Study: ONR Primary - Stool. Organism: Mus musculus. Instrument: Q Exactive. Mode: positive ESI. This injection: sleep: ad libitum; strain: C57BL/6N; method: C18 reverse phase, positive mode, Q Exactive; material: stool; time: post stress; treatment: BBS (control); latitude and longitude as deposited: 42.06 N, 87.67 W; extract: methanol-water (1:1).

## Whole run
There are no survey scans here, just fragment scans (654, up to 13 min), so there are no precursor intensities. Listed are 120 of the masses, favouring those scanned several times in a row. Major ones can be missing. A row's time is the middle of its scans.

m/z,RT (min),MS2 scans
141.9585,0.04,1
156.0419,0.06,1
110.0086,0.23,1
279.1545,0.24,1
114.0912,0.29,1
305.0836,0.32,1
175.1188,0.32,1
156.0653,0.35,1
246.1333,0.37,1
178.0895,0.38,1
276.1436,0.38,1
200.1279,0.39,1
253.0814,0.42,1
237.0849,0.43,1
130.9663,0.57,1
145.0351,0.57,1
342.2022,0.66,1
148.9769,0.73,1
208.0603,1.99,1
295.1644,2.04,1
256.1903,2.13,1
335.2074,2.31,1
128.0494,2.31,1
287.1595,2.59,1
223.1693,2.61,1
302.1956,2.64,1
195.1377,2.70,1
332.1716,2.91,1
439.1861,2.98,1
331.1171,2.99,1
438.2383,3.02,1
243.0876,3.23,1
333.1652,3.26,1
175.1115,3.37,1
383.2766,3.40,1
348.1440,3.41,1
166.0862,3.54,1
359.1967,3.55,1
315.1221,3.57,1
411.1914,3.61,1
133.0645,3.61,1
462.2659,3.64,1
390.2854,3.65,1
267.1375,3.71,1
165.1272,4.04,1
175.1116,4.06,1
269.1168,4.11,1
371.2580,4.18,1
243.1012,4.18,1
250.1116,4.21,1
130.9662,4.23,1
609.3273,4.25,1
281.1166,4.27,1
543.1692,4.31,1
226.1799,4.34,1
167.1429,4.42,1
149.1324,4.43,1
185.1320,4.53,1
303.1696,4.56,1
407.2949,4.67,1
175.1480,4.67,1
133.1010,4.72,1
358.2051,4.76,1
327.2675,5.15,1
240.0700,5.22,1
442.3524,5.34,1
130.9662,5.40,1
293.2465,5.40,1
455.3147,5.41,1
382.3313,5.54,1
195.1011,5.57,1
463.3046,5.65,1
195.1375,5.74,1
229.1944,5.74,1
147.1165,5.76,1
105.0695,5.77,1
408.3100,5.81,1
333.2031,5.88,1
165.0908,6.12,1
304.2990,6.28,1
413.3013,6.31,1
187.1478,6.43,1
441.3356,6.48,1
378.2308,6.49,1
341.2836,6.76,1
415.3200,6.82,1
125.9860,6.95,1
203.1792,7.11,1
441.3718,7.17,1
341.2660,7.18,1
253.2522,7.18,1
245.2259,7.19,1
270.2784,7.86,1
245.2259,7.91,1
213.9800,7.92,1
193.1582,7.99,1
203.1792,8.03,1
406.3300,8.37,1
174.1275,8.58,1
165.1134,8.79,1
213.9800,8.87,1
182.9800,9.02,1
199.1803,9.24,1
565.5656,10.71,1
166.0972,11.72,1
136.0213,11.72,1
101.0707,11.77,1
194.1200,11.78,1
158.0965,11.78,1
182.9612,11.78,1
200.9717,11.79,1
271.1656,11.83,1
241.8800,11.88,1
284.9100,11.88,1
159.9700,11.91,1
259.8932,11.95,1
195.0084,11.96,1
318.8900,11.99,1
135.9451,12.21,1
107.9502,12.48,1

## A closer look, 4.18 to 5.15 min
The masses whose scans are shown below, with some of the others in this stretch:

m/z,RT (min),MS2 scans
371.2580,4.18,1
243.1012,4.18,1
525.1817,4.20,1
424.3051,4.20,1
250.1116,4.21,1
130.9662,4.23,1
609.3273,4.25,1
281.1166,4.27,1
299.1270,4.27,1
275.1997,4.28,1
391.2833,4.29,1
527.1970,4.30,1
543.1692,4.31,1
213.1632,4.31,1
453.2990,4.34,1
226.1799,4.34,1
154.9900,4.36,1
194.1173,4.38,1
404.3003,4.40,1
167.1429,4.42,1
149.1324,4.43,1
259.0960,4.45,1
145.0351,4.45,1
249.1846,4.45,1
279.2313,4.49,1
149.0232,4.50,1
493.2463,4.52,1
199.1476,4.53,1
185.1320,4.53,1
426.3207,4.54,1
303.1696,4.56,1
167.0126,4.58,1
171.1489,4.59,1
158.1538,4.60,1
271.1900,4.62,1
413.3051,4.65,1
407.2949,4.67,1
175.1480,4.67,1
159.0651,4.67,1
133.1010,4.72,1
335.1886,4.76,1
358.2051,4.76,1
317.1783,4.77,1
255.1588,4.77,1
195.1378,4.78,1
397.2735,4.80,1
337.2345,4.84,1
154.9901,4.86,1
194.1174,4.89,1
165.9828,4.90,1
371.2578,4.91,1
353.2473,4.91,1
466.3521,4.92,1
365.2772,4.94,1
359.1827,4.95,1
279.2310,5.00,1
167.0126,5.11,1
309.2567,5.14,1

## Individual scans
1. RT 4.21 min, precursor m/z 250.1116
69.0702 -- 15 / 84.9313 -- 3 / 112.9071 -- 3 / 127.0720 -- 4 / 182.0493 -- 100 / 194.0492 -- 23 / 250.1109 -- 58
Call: Tentatively N-(3-methylbut-2-enyl)-2-methylsulfanyl-7H-purin-6-amine, CSc1nc(NCC=C(C)C)c2[nH]cnc2n1 (C11H15N5S, [M+H]+).
Candidates for C11H15N5S [M+H]+, with the chance of each:
N-(3-methylbut-2-enyl)-2-methylsulfanyl-7H-purin-6-amine, CSc1nc(NCC=C(C)C)c2[nH]cnc2n1 (0.61)
something else (0.39)
Fragment ions:
m/z 69.0702 C5H9+
m/z 182.0493 C6H8N5S+
m/z 194.0492 C7H8N5S+
m/z 250.1109 C11H16N5S+ precursor

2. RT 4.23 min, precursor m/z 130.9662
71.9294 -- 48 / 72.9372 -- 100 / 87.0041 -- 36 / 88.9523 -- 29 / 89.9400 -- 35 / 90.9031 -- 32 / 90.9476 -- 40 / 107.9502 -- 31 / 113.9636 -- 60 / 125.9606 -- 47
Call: Likely inorganic or metal-containing ion.

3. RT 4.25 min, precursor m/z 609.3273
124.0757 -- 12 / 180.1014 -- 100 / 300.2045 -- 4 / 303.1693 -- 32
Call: Tentative composition C33H45N4O7+. Likely class: Tetrapyrroles and derivatives.
Candidates for C33H44N4O7 [M+H]+, with the chance of each:
CCC1=C(C)C(Cc2[nH]c(Cc3[nH]c(CC4NC(=O)C(C)=C4CCO)c(C)c3CCC(=O)O)c(CCC(=O)O)c2C)NC1=O (0.12)
something else (0.88)
Fragment ions:
m/z 124.0757 C7H10NO+
m/z 180.1014 C10H14NO2+
m/z 303.1693 C17H23N2O3+

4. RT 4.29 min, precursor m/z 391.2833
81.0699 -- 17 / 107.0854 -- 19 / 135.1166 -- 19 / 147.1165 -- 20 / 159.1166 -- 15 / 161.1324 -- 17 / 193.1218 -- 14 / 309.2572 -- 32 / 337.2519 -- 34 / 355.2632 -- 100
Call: C24H39O4+; most likely C24H38O4 as [M+H]+. No structure assigned. Likely class: Steroids and steroid derivatives.
Fragment ions:
m/z 81.0699 C6H9+
m/z 107.0854 C8H11+
m/z 135.1166 C10H15+
m/z 147.1165 C11H15+
m/z 159.1166 C12H15+
m/z 161.1324 C12H17+
m/z 193.1218 C12H17O2+
m/z 309.2572 C23H33+
m/z 337.2519 C24H33O+
m/z 355.2632 C24H35O2+

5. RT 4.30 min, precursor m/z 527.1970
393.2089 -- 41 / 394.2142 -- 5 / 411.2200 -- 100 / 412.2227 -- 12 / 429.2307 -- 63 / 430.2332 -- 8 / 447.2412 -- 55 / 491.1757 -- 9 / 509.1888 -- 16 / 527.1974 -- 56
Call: Losses from the precursor: SO3 to 447.2412. Formula candidates: C25H36ClN2O6S+, score 0.10.

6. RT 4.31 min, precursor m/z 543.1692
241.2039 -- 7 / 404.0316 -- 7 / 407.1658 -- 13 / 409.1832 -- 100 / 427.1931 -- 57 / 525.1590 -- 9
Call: Formula candidates: C29H27N4O5S+, score 0.19.

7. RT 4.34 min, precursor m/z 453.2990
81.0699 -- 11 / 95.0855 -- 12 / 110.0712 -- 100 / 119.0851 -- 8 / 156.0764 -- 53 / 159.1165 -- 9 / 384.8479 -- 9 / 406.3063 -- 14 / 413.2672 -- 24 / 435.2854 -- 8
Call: Tentative composition C29H41O4+. This ion alone may not settle the call.

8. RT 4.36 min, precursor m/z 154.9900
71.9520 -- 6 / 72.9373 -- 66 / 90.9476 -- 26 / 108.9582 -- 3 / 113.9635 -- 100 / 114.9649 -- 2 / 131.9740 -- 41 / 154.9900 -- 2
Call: Likely inorganic or metal-containing ion.

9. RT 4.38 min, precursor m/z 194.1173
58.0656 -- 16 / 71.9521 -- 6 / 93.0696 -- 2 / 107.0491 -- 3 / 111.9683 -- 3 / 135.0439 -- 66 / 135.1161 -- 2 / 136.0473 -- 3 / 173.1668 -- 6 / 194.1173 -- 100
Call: Tentatively (4-carboxyphenyl)methyl-trimethylazanium, C[N+](C)(C)Cc1ccc(C(=O)O)cc1 or a related isomer (C11H16NO2, [M]+).
Candidates for C11H16NO2 [M]+, with the chance of each:
(4-carboxyphenyl)methyl-trimethylazanium, C[N+](C)(C)Cc1ccc(C(=O)O)cc1 (0.49)
(3-carboxyphenyl)methyl-trimethylazanium, C[N+](C)(C)Cc1cccc(C(=O)O)c1 (0.06)
something else (0.45)
Fragment ions:
m/z 58.0656 C3H8N+
m/z 107.0491 C7H7O+
m/z 135.0439 C8H7O2+
m/z 194.1173 C11H16NO2+ precursor

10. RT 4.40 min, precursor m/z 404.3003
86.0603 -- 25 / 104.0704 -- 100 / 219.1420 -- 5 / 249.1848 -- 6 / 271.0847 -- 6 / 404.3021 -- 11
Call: Tentative composition C21H42NO6+. This ion alone may not settle the call.

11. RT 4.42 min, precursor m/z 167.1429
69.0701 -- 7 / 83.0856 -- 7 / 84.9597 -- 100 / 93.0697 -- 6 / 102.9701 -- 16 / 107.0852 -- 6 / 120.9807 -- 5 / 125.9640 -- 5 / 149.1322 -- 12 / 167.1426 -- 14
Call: Ion formula C11H19O+; adduct and structure open. Some main peaks are unassigned, so the spectrum may be mixed.

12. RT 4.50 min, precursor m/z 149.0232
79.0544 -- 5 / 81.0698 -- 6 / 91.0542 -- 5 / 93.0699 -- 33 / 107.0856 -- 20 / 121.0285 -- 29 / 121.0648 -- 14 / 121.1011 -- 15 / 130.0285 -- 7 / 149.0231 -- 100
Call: Ion formula C8H5O3+; adduct and structure open.

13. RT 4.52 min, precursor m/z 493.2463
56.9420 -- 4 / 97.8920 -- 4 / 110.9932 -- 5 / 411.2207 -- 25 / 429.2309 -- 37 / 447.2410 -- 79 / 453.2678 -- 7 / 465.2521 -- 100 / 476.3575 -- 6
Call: Losses from the precursor: CO to 465.2521, CH2O2 to 447.2410, CH2O2 + H2O to 429.2309. Formula candidates: C32H33N2O3+, score 0.19.

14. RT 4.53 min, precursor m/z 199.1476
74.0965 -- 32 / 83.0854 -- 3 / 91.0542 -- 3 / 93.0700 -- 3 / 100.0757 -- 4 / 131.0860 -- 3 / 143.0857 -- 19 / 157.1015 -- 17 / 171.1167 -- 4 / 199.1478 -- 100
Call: Ion formula C15H19+; adduct and structure open.
Fragment ions:
m/z 83.0854 C6H11+
m/z 91.0542 C7H7+
m/z 93.0700 C7H9+
m/z 131.0860 C10H11+
m/z 143.0857 C11H11+
m/z 157.1015 C12H13+
m/z 171.1167 C13H15+
m/z 199.1478 C15H19+ precursor

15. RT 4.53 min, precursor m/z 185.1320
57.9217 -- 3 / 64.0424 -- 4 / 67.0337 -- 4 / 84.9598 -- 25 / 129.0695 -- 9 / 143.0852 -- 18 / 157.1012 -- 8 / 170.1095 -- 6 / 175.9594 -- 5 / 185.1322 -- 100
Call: Ion formula C14H17+; adduct and structure open. This scan alone may not settle the call.

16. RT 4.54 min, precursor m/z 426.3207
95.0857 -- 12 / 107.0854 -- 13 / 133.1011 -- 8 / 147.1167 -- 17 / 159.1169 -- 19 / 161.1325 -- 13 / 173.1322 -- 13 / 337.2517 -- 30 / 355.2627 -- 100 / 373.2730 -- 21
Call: Likely Muricholic acid, CC(CCC(=O)O)C1CCC2C3C(O)C(O)C4CC(O)CCC4(C)C3CCC12C (C24H40O5, [M+NH4]+). Likely class: Steroids and steroid derivatives.
Candidates for C24H40O5 [M+NH4]+, with the chance of each:
Muricholic acid, CC(CCC(=O)O)C1CCC2C3C(O)C(O)C4CC(O)CCC4(C)C3CCC12C (0.72)
CC(CCC(=O)O)C1CCC2C3C(O)CC4CC(O)CCC4(C)C3C(O)CC12C (0.05)
something else (0.23)
Fragment ions:
m/z 95.0857 C7H11+
m/z 107.0854 C8H11+
m/z 133.1011 C10H13+
m/z 147.1167 C11H15+
m/z 159.1169 C12H15+
m/z 161.1325 C12H17+
m/z 173.1322 C13H17+
m/z 337.2517 C24H33O+
m/z 355.2627 C24H35O2+
m/z 373.2730 C24H37O3+

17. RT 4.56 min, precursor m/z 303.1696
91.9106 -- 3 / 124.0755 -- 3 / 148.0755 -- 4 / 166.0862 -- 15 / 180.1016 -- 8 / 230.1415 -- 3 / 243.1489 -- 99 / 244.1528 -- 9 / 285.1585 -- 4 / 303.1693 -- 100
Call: Tentatively CCC1=C(C)C(=O)NC1=Cc1[nH]c(C)c(CCC(=O)O)c1C or a related isomer (C17H22N2O3, [M+H]+). Likely class: Tetrapyrroles and derivatives.
Candidates for C17H22N2O3 [M+H]+, with the chance of each:
CCC1=C(C)C(=O)NC1=Cc1[nH]c(C)c(CCC(=O)O)c1C (0.29)
CCC1=C(CC)C(=Cc2[nH]cc(CCC(=O)O)c2C)NC1=O (0.05)
CCC1=C(C)C(=O)NC1=Cc1cc(C)c(CCCC(=O)O)[nH]1 (0.04)
something else (0.62)
Fragment ions:
m/z 148.0755 C9H10NO+
m/z 166.0862 C9H12NO2+
m/z 180.1016 C10H14NO2+
m/z 243.1489 C15H19N2O+
m/z 303.1693 C17H23N2O3+ precursor

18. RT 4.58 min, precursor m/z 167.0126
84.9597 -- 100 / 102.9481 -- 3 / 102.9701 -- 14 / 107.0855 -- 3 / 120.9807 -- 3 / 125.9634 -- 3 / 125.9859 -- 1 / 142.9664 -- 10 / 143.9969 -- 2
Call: Likely inorganic or metal-containing ion.

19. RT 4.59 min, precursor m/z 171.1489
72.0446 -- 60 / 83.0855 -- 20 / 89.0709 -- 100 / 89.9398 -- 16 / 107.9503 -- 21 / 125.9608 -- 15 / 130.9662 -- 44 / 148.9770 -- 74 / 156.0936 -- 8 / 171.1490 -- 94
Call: Tentatively 3-Cyclohexyl-1,1-dimethylurea, CN(C)C(=O)NC1CCCCC1 (C9H18N2O, [M+H]+).
Candidates for C9H18N2O [M+H]+, with the chance of each:
3-Cyclohexyl-1,1-dimethylurea, CN(C)C(=O)NC1CCCCC1 (0.60)
something else (0.40)
Fragment ions:
m/z 72.0446 C3H6NO+
m/z 83.0855 C6H11+
m/z 89.0709 C3H9N2O+
m/z 171.1490 C9H19N2O+ precursor

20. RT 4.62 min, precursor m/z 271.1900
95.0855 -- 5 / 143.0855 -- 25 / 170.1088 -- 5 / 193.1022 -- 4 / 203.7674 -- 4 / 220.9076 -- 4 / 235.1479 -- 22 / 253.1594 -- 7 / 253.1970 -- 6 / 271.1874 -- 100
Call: Low-mass fragments fit 95.0855 C7H11+.

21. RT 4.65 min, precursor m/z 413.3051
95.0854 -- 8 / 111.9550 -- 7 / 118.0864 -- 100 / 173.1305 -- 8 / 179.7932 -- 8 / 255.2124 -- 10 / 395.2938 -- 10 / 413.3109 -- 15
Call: Tentative composition C27H41O3+. This ion alone may not settle the call. Some main peaks are unassigned, so the spectrum may be mixed.

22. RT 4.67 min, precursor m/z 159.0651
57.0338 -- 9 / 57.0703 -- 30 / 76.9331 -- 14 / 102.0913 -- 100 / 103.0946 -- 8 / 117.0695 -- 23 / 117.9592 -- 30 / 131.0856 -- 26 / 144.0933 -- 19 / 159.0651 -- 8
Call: Tentative composition C7H11O4+. This scan alone may not settle the call.

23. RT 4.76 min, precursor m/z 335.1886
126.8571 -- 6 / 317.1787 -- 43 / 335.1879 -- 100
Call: Tentative composition C19H28ClN2O+. This scan alone may not settle the call.
Fragment ions:
m/z 317.1787 C19H26ClN2+
m/z 335.1879 C19H28ClN2O+ precursor

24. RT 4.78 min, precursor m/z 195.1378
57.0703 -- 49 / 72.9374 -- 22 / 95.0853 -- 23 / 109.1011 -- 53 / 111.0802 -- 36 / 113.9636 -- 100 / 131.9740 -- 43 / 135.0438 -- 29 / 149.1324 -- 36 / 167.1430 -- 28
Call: C12H19O2+; most likely C12H18O2 as [M+H]+. No structure assigned.
Fragment ions:
m/z 57.0703 C4H9+
m/z 95.0853 C7H11+
m/z 109.1011 C8H13+
m/z 111.0802 C7H11O+
m/z 149.1324 C11H17+
m/z 167.1430 C11H19O+

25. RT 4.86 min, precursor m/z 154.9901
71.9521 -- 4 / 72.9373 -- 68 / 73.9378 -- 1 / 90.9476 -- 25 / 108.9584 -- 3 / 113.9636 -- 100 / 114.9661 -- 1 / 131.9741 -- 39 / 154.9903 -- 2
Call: Likely inorganic or metal-containing ion.

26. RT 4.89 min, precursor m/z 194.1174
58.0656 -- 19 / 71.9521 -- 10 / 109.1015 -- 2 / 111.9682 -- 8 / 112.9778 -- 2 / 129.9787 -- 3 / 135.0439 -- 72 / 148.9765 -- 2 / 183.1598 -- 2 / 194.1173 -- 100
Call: Tentatively (4-carboxyphenyl)methyl-trimethylazanium, C[N+](C)(C)Cc1ccc(C(=O)O)cc1 or a related isomer (C11H16NO2, [M]+).
Candidates for C11H16NO2 [M]+, with the chance of each:
(4-carboxyphenyl)methyl-trimethylazanium, C[N+](C)(C)Cc1ccc(C(=O)O)cc1 (0.49)
(3-carboxyphenyl)methyl-trimethylazanium, C[N+](C)(C)Cc1cccc(C(=O)O)c1 (0.06)
something else (0.45)
Fragment ions:
m/z 58.0656 C3H8N+
m/z 135.0439 C8H7O2+
m/z 194.1173 C11H16NO2+ precursor

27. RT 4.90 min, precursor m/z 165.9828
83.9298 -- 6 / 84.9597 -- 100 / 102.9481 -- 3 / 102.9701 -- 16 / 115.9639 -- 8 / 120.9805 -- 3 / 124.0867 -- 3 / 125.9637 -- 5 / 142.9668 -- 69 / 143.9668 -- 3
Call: Likely inorganic or metal-containing ion.

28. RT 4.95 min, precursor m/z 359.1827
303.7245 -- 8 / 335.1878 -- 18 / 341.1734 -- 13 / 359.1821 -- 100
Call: Tentative composition C19H28NaO5+. This scan alone may not settle the call.

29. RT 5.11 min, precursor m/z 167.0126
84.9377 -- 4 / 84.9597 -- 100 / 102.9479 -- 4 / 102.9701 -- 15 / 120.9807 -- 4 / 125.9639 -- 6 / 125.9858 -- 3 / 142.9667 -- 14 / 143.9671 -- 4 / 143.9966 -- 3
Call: Likely inorganic or metal-containing ion.

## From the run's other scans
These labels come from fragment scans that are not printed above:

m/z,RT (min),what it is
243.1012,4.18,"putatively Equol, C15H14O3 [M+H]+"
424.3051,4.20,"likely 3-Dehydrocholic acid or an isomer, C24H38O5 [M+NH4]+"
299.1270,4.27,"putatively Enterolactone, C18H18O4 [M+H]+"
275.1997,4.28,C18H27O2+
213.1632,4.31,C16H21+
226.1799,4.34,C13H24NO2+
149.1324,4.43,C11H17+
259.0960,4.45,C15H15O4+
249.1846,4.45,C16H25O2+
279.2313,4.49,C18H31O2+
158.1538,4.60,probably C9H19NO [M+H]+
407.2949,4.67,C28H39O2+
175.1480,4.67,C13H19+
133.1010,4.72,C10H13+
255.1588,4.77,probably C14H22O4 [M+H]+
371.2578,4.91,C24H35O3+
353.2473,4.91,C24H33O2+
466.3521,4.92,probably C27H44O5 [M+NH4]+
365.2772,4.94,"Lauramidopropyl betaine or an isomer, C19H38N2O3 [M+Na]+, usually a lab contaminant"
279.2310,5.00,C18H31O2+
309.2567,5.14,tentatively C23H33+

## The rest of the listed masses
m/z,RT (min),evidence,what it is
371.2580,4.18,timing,probably [M+H-2H2O]+ of the molecule that gives 424.3051 (likely 3-Dehydrocholic acid or an isomer)
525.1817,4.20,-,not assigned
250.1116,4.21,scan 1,"tentatively N-(3-methylbut-2-enyl)-2-methylsulfanyl-7H-purin-6-amine, C11H15N5S [M+H]+"
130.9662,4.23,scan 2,probably an inorganic or metal-containing ion
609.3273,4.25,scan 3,tentatively C33H45N4O7+
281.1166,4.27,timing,probably [M+H-H2O]+ of the molecule that gives 299.1270 (putatively Enterolactone)
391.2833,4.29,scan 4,probably C24H38O4 [M+H]+
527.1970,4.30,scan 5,not assigned
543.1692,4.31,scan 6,not assigned
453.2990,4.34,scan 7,tentatively C29H41O4+
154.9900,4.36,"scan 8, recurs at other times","probably an inorganic or metal-containing ion (perhaps background, or a peak's tail)"
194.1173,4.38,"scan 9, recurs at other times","tentatively (4-carboxyphenyl)methyl-trimethylazanium or an isomer, C11H16NO2 [M]+, usually a lab contaminant (perhaps background, or a peak's tail)"
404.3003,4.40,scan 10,tentatively C21H42NO6+
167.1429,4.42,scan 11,probably C11H19O+ (the spectrum may be mixed)
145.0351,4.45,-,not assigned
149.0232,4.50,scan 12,probably C8H5O3+
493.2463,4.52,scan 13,not assigned
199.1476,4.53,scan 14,C15H19+
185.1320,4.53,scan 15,probably C14H17+
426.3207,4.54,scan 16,"likely Muricholic acid, C24H40O5 [M+NH4]+"
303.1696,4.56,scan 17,"tentatively CCC1=C(C)C(=O)NC1=Cc1[nH]c(C)c(CCC(=O)O)c1C or an isomer, C17H22N2O3 [M+H]+"
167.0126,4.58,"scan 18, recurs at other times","probably an inorganic or metal-containing ion (perhaps background, or a peak's tail)"
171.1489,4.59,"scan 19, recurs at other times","tentatively 3-Cyclohexyl-1,1-dimethylurea, C9H18N2O [M+H]+ (perhaps background, or a peak's tail)"
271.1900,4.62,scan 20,not assigned
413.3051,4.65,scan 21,tentatively C27H41O3+ (the spectrum may be mixed)
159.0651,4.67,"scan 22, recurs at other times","tentatively C7H11O4+ (perhaps background, or a peak's tail)"
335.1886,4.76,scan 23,tentatively C19H28ClN2O+
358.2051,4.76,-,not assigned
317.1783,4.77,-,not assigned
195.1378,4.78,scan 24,probably C12H18O2 [M+H]+
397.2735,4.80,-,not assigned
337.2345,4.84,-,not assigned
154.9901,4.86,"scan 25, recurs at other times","probably an inorganic or metal-containing ion (perhaps background, or a peak's tail)"
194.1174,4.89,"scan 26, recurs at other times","tentatively (4-carboxyphenyl)methyl-trimethylazanium or an isomer, C11H16NO2 [M]+, usually a lab contaminant (perhaps background, or a peak's tail)"
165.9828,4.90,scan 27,probably an inorganic or metal-containing ion
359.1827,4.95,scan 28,tentatively C19H28NaO5+
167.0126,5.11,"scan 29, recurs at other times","probably an inorganic or metal-containing ion (perhaps background, or a peak's tail)"

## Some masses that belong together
- At 4.20 min, 2 masses probably come from one molecule, likely 3-Dehydrocholic acid or an isomer (C24H38O5): 424.3051 [M+NH4]+ and 371.2580 [M+H-2H2O]+.
- At 4.27 min, 2 masses probably come from one molecule, putatively Enterolactone (C18H18O4): 299.1270 [M+H]+ and 281.1166 [M+H-H2O]+.